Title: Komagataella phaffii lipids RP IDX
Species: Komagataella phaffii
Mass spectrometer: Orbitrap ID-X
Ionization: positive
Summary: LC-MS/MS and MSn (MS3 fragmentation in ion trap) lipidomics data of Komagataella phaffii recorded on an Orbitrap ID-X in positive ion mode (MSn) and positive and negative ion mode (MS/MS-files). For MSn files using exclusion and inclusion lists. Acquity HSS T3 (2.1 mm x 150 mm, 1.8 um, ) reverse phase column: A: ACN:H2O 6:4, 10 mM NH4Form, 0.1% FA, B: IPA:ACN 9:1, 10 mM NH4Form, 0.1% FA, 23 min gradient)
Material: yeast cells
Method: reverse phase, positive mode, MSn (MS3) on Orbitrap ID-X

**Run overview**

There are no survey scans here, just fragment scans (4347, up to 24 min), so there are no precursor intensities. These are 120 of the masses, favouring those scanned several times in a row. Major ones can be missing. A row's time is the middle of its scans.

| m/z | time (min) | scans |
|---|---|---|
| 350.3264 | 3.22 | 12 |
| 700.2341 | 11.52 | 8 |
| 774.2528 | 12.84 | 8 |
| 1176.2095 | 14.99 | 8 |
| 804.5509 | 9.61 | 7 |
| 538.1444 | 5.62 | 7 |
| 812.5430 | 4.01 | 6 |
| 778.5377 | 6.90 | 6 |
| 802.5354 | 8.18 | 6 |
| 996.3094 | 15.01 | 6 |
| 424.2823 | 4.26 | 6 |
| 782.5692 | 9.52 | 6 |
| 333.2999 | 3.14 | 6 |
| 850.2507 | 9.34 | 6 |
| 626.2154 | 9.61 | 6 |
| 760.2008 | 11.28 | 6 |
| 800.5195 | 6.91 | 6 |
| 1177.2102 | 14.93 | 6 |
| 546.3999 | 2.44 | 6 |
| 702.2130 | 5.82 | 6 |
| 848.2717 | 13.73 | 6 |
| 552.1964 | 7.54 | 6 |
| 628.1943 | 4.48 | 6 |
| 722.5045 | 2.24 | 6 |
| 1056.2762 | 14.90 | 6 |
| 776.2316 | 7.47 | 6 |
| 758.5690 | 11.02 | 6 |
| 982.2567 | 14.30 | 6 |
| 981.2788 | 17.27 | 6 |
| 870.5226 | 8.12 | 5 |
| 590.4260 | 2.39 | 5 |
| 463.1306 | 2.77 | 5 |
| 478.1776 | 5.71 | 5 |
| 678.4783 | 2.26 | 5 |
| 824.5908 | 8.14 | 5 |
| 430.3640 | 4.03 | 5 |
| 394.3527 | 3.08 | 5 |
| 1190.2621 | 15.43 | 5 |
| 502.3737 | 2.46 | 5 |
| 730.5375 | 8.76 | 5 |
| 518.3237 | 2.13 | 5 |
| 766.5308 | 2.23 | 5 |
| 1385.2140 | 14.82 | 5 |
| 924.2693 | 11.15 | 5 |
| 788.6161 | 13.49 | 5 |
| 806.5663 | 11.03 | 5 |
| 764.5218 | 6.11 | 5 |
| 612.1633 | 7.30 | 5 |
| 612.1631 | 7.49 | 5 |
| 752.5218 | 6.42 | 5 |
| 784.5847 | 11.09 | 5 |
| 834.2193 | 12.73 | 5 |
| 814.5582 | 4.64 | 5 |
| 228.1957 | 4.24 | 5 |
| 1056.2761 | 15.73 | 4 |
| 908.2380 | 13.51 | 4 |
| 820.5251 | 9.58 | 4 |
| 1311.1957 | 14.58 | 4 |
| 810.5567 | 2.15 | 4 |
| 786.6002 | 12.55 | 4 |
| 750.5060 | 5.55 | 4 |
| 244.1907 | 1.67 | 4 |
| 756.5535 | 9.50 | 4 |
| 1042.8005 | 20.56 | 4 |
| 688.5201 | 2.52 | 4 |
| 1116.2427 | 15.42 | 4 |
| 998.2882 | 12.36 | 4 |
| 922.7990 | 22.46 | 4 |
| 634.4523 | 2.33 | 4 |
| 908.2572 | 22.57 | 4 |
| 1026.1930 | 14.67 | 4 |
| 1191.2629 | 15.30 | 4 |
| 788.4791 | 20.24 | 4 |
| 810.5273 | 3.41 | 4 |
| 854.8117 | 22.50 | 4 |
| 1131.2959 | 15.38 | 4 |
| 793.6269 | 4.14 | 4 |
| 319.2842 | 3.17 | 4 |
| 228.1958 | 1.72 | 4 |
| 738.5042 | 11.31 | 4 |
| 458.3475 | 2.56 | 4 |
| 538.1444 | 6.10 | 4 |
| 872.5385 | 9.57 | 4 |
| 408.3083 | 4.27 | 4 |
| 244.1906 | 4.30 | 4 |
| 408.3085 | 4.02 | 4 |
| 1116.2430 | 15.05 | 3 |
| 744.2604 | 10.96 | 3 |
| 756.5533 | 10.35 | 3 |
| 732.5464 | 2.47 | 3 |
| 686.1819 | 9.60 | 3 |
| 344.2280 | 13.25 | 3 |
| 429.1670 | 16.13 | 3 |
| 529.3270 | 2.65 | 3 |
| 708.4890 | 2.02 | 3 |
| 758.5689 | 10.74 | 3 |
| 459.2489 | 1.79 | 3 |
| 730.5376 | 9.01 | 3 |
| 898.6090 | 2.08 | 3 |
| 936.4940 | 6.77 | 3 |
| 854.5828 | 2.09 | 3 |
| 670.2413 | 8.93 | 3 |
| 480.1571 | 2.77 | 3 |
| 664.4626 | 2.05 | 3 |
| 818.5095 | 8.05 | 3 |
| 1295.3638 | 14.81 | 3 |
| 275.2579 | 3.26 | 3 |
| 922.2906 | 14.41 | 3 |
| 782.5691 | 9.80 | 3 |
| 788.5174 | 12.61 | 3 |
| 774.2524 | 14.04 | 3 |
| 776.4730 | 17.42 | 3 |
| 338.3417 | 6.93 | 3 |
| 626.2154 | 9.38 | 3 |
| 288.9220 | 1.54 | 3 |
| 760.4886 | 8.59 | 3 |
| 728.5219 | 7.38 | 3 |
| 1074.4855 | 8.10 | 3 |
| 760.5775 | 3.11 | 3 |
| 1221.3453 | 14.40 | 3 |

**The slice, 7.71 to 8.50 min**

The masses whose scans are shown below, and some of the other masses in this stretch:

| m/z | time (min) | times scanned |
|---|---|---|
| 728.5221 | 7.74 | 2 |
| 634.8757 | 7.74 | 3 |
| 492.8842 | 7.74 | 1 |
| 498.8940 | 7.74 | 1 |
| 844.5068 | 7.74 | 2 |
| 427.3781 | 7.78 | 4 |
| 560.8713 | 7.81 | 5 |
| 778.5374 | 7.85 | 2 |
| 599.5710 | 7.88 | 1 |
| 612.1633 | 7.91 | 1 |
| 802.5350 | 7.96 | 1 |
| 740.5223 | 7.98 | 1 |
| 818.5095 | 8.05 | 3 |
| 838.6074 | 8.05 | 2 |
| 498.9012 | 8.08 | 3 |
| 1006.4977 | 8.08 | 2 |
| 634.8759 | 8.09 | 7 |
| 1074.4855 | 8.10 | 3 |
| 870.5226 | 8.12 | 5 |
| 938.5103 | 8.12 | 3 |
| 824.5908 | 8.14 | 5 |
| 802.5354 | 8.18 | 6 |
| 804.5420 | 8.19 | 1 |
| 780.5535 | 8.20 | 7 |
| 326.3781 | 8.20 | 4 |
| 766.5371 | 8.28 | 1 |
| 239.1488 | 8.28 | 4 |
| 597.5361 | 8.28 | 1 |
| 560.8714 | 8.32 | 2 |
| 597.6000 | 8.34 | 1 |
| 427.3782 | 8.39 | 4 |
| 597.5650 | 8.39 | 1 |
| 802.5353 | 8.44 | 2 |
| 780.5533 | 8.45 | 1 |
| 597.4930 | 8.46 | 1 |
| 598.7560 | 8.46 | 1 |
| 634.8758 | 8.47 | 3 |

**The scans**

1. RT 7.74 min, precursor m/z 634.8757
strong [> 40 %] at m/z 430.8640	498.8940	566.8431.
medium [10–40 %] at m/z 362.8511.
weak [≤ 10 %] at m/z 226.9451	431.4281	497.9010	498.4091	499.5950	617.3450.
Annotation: Likely salt cluster ion.

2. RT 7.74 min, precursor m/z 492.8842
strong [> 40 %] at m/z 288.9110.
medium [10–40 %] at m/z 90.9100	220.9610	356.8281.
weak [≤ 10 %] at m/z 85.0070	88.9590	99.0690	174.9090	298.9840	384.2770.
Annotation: Likely inorganic or metal-containing ion.

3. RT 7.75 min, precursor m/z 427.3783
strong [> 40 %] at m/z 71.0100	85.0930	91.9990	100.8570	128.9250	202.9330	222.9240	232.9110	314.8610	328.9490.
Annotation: Ion formula C26H51O4+; adduct and structure open. A better scan would help confirm this.

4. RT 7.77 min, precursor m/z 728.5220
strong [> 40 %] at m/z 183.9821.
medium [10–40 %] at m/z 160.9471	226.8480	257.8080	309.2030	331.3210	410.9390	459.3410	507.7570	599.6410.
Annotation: Tentative composition C40H75NO8P+. A better scan would help confirm this. Some main peaks are unassigned, so the spectrum may be mixed.

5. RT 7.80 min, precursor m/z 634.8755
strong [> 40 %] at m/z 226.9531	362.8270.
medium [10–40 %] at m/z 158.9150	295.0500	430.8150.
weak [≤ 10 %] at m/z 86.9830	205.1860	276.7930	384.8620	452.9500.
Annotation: Likely salt cluster ion.

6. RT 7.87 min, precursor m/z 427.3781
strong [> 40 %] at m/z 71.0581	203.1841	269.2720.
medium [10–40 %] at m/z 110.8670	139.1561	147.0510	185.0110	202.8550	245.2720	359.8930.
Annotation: Ion formula C26H51O4+; adduct and structure open. A better scan would help confirm this. Some main peaks are unassigned, so the spectrum may be mixed.

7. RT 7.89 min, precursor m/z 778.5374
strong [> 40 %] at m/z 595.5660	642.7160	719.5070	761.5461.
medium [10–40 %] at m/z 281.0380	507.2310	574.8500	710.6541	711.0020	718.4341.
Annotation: Tentative composition C44H77NO8P+. A better scan would help confirm this. Some main peaks are unassigned, so the spectrum may be mixed.

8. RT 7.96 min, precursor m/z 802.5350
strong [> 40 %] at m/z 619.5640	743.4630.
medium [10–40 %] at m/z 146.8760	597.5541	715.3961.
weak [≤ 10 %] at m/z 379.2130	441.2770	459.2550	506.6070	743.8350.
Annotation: Likely formula C44H78NO8P ([M+Na]+, ion C44H78NNaO8P+). Likely class: Glycerophospholipids. A better scan would help confirm this.
Assigned peaks: 743.4630 = C41H69NaO8P+ loss of C3H9N; 441.2770 = C31H37O2+

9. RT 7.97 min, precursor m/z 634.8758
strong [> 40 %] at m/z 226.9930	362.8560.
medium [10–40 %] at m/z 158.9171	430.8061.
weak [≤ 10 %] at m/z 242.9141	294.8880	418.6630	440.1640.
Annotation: Likely salt cluster ion.

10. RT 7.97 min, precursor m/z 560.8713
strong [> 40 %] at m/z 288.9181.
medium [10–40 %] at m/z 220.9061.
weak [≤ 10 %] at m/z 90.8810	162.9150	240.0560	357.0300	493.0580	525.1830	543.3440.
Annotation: Likely inorganic or metal-containing ion.

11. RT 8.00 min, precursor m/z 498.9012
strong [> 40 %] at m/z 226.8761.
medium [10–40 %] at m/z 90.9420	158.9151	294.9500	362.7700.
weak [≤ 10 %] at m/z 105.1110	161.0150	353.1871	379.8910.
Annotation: Likely salt cluster ion.

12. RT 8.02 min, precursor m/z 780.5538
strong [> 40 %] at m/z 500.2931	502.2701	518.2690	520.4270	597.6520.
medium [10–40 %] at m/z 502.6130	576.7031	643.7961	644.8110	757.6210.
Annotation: Tentative composition C44H79NO8P+. A better scan would help confirm this.

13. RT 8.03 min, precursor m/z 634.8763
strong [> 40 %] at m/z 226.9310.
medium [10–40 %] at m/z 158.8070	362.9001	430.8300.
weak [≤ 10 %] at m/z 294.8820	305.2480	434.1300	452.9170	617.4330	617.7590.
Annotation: Likely salt cluster ion.

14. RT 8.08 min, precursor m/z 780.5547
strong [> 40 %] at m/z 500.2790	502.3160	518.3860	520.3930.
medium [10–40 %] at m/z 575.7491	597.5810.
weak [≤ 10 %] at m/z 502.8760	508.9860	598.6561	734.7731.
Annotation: Tentative composition C44H79NO8P+. A better scan would help confirm this.

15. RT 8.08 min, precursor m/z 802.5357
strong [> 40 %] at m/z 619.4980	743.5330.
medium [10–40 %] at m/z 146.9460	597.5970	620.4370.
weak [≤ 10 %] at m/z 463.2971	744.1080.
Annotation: Likely formula C44H78NO8P ([M+Na]+, ion C44H78NNaO8P+). Likely class: Glycerophospholipids. A better scan would help confirm this.
Assigned peaks: 743.5330 = C43H77NaO6P+ loss of CHNO2; 597.5970 = C42H77O+; 146.9460 = CHNaO5P+

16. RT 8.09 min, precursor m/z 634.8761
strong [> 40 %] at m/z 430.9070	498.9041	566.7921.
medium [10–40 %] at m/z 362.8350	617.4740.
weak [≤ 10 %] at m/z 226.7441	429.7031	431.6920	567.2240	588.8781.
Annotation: Likely salt cluster ion.

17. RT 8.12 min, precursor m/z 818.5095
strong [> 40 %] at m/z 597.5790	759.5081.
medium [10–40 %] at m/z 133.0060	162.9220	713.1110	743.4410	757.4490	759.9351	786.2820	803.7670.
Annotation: Tentative composition C44H78KNO8P+. This ion alone may not settle the call.

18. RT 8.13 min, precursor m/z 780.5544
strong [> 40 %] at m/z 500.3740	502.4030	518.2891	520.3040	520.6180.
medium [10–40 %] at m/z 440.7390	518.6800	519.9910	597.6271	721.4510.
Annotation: Tentative composition C44H79NO8P+. A better scan would help confirm this. Some main peaks are unassigned, so the spectrum may be mixed.

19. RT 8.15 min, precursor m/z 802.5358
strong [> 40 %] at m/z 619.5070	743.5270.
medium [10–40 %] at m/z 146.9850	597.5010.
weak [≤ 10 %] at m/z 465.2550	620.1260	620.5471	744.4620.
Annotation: Tentative composition C44H78NNaO8P+. Likely class: Glycerophospholipids. A better scan would help confirm this.
Assigned peaks: 619.5070 = C42H67O3+

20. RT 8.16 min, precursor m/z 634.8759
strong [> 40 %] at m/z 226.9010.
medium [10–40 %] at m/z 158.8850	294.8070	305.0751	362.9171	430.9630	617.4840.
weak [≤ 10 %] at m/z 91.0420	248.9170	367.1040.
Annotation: Likely salt cluster ion.

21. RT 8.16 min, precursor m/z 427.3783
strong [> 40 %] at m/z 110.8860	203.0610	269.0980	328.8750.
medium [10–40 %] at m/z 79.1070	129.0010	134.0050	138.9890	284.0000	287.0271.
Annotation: Tentative composition C26H51O4+. A better scan would help confirm this.

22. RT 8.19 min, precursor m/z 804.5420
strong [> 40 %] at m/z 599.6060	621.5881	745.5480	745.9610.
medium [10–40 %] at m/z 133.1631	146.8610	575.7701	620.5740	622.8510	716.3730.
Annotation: Tentative composition C44H78NNaO8P+. What was isolated is the M+2 isotope of that ion.

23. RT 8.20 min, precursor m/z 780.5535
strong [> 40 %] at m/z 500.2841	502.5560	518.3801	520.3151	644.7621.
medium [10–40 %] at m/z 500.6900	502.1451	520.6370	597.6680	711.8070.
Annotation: Tentative composition C44H79NO8P+. Some main peaks are unassigned, so the spectrum may be mixed.

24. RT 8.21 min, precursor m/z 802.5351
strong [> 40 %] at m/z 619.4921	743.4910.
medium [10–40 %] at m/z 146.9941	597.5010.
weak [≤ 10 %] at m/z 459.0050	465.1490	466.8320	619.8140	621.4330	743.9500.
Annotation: Ion formula C44H78NNaO8P+; adduct and structure open. A better scan would help confirm this.

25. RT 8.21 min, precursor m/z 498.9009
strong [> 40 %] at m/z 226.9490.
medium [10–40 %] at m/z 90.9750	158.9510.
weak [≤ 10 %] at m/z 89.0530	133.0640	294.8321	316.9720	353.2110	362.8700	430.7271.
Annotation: Likely salt cluster ion.

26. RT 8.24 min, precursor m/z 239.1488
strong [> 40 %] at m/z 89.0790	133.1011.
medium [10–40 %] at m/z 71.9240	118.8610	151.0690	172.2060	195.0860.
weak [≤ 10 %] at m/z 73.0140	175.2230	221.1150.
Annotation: Not annotated.

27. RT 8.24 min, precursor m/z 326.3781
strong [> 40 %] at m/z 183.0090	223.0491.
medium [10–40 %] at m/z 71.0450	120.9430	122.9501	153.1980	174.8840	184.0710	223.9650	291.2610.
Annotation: Tentative composition C22H48N+. Some main peaks are unassigned, so the spectrum may be mixed.

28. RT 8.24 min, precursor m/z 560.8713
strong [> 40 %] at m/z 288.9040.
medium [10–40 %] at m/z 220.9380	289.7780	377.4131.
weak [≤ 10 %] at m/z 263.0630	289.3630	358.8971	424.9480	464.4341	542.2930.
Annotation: Likely inorganic or metal-containing ion.

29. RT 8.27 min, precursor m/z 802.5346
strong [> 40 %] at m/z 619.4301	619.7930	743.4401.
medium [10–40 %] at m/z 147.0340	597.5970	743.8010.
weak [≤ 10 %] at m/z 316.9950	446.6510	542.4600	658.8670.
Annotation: Tentative composition C44H78NNaO8P+. Likely class: Glycerophospholipids. A better scan would help confirm this.
Assigned peaks: 619.4301 = C31H65NaO8P+; 597.5970 = C42H77O+

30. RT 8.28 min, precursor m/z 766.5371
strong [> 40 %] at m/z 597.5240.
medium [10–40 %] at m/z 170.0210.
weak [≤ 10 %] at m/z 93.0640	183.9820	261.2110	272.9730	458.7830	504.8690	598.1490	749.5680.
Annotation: Tentative composition C43H77NO8P+.
Assigned peaks: 597.5240 = C40H69O3+; 170.0210 = C3H9NO5P+

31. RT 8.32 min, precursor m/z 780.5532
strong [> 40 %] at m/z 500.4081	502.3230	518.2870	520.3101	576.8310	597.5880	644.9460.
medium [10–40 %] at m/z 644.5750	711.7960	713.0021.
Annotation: Tentatively the lipid PC 36:5 (C44H78NO8P, [M+H]+). Some main peaks are unassigned, so the spectrum may be mixed.

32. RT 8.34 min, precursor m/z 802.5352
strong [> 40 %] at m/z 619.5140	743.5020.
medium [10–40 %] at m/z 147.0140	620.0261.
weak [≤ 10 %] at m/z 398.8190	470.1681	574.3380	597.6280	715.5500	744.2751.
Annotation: Ion formula C44H78NNaO8P+; adduct and structure open. A better scan would help confirm this.

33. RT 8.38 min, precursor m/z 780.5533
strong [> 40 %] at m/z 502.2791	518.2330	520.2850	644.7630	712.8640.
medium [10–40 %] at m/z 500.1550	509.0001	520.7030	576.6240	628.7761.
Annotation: Tentative composition C44H79NO8P+. Some main peaks are unassigned, so the spectrum may be mixed.

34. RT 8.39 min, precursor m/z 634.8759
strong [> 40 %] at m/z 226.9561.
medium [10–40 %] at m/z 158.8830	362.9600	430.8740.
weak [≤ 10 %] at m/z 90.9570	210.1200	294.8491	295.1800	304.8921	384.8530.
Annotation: Likely salt cluster ion.

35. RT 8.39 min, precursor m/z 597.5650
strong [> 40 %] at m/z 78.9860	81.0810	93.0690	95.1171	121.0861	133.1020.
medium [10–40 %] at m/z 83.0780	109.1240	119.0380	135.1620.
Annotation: Fragments with one fitting formula: 121.0861 C5H13O3+.

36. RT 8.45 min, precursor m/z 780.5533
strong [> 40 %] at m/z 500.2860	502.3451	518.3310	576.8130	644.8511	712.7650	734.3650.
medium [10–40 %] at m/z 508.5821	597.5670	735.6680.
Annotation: Tentative composition C44H79NO8P+. Some main peaks are unassigned, so the spectrum may be mixed.

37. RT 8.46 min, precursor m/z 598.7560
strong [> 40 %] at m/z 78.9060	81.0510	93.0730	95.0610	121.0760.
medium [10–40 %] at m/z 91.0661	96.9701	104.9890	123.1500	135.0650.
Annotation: Fragments with one fitting formula: 135.0650 C5H11O4+, 121.0760 C7H9N2+.

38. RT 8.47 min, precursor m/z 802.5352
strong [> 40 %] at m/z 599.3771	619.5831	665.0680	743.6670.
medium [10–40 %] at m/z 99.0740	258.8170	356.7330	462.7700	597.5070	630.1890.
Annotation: Ion formula C44H78NNaO8P+; adduct and structure open. A better scan would help confirm this.

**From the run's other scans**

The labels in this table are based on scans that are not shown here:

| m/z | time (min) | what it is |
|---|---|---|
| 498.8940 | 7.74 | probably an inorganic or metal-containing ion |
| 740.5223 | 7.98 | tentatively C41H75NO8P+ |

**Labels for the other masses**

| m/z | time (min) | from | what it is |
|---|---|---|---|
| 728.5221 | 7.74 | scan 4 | tentatively C40H75NO8P+ (the spectrum may be mixed) |
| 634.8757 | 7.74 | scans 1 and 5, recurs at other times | probably a salt cluster ion (perhaps background, or a peak's tail) |
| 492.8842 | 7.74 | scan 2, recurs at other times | probably an inorganic or metal-containing ion (perhaps background, or a peak's tail) |
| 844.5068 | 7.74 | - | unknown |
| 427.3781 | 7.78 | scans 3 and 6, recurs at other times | probably C26H51O4+ (perhaps background, or a peak's tail) |
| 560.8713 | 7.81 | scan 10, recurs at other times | probably an inorganic or metal-containing ion (perhaps background, or a peak's tail) |
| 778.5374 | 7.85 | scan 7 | tentatively C44H77NO8P+ (the spectrum may be mixed) |
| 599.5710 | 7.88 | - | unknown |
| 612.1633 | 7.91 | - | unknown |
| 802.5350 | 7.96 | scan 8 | probably C44H78NO8P [M+Na]+ |
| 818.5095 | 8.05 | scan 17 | tentatively C44H78KNO8P+ |
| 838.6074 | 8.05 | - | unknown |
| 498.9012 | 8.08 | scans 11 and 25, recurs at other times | probably a salt cluster ion (perhaps background, or a peak's tail) |
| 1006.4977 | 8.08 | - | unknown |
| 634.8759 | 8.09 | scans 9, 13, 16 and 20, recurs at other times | probably a salt cluster ion (perhaps background, or a peak's tail) |
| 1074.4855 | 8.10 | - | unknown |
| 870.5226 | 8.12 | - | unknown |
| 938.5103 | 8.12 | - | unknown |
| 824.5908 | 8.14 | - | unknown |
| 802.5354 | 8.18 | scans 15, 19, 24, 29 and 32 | probably C44H78NO8P [M+Na]+ |
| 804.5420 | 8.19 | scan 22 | perhaps an isotope peak of C44H78NNaO8P+ |
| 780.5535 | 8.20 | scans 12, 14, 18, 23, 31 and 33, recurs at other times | tentatively PC 36:5, C44H78NO8P [M+H]+ (the spectrum may be mixed) (perhaps background, or a peak's tail) |
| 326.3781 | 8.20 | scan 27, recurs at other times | tentatively C22H48N+ (the spectrum may be mixed) (perhaps background, or a peak's tail) |
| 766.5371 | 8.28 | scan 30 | tentatively C43H77NO8P+ |
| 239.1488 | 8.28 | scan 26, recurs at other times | unknown (perhaps background, or a peak's tail) |
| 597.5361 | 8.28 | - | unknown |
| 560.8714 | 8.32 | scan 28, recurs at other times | probably an inorganic or metal-containing ion (perhaps background, or a peak's tail) |
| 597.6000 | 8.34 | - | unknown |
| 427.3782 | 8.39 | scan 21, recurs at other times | tentatively C26H51O4+ (perhaps background, or a peak's tail) |
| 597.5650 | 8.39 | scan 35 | unknown |
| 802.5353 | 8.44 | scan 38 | probably C44H78NNaO8P+ |
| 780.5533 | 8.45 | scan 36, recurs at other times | tentatively C44H79NO8P+ (the spectrum may be mixed) (perhaps background, or a peak's tail) |
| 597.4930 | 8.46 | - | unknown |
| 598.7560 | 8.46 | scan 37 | unknown |
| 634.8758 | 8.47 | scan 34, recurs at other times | probably a salt cluster ion (perhaps background, or a peak's tail) |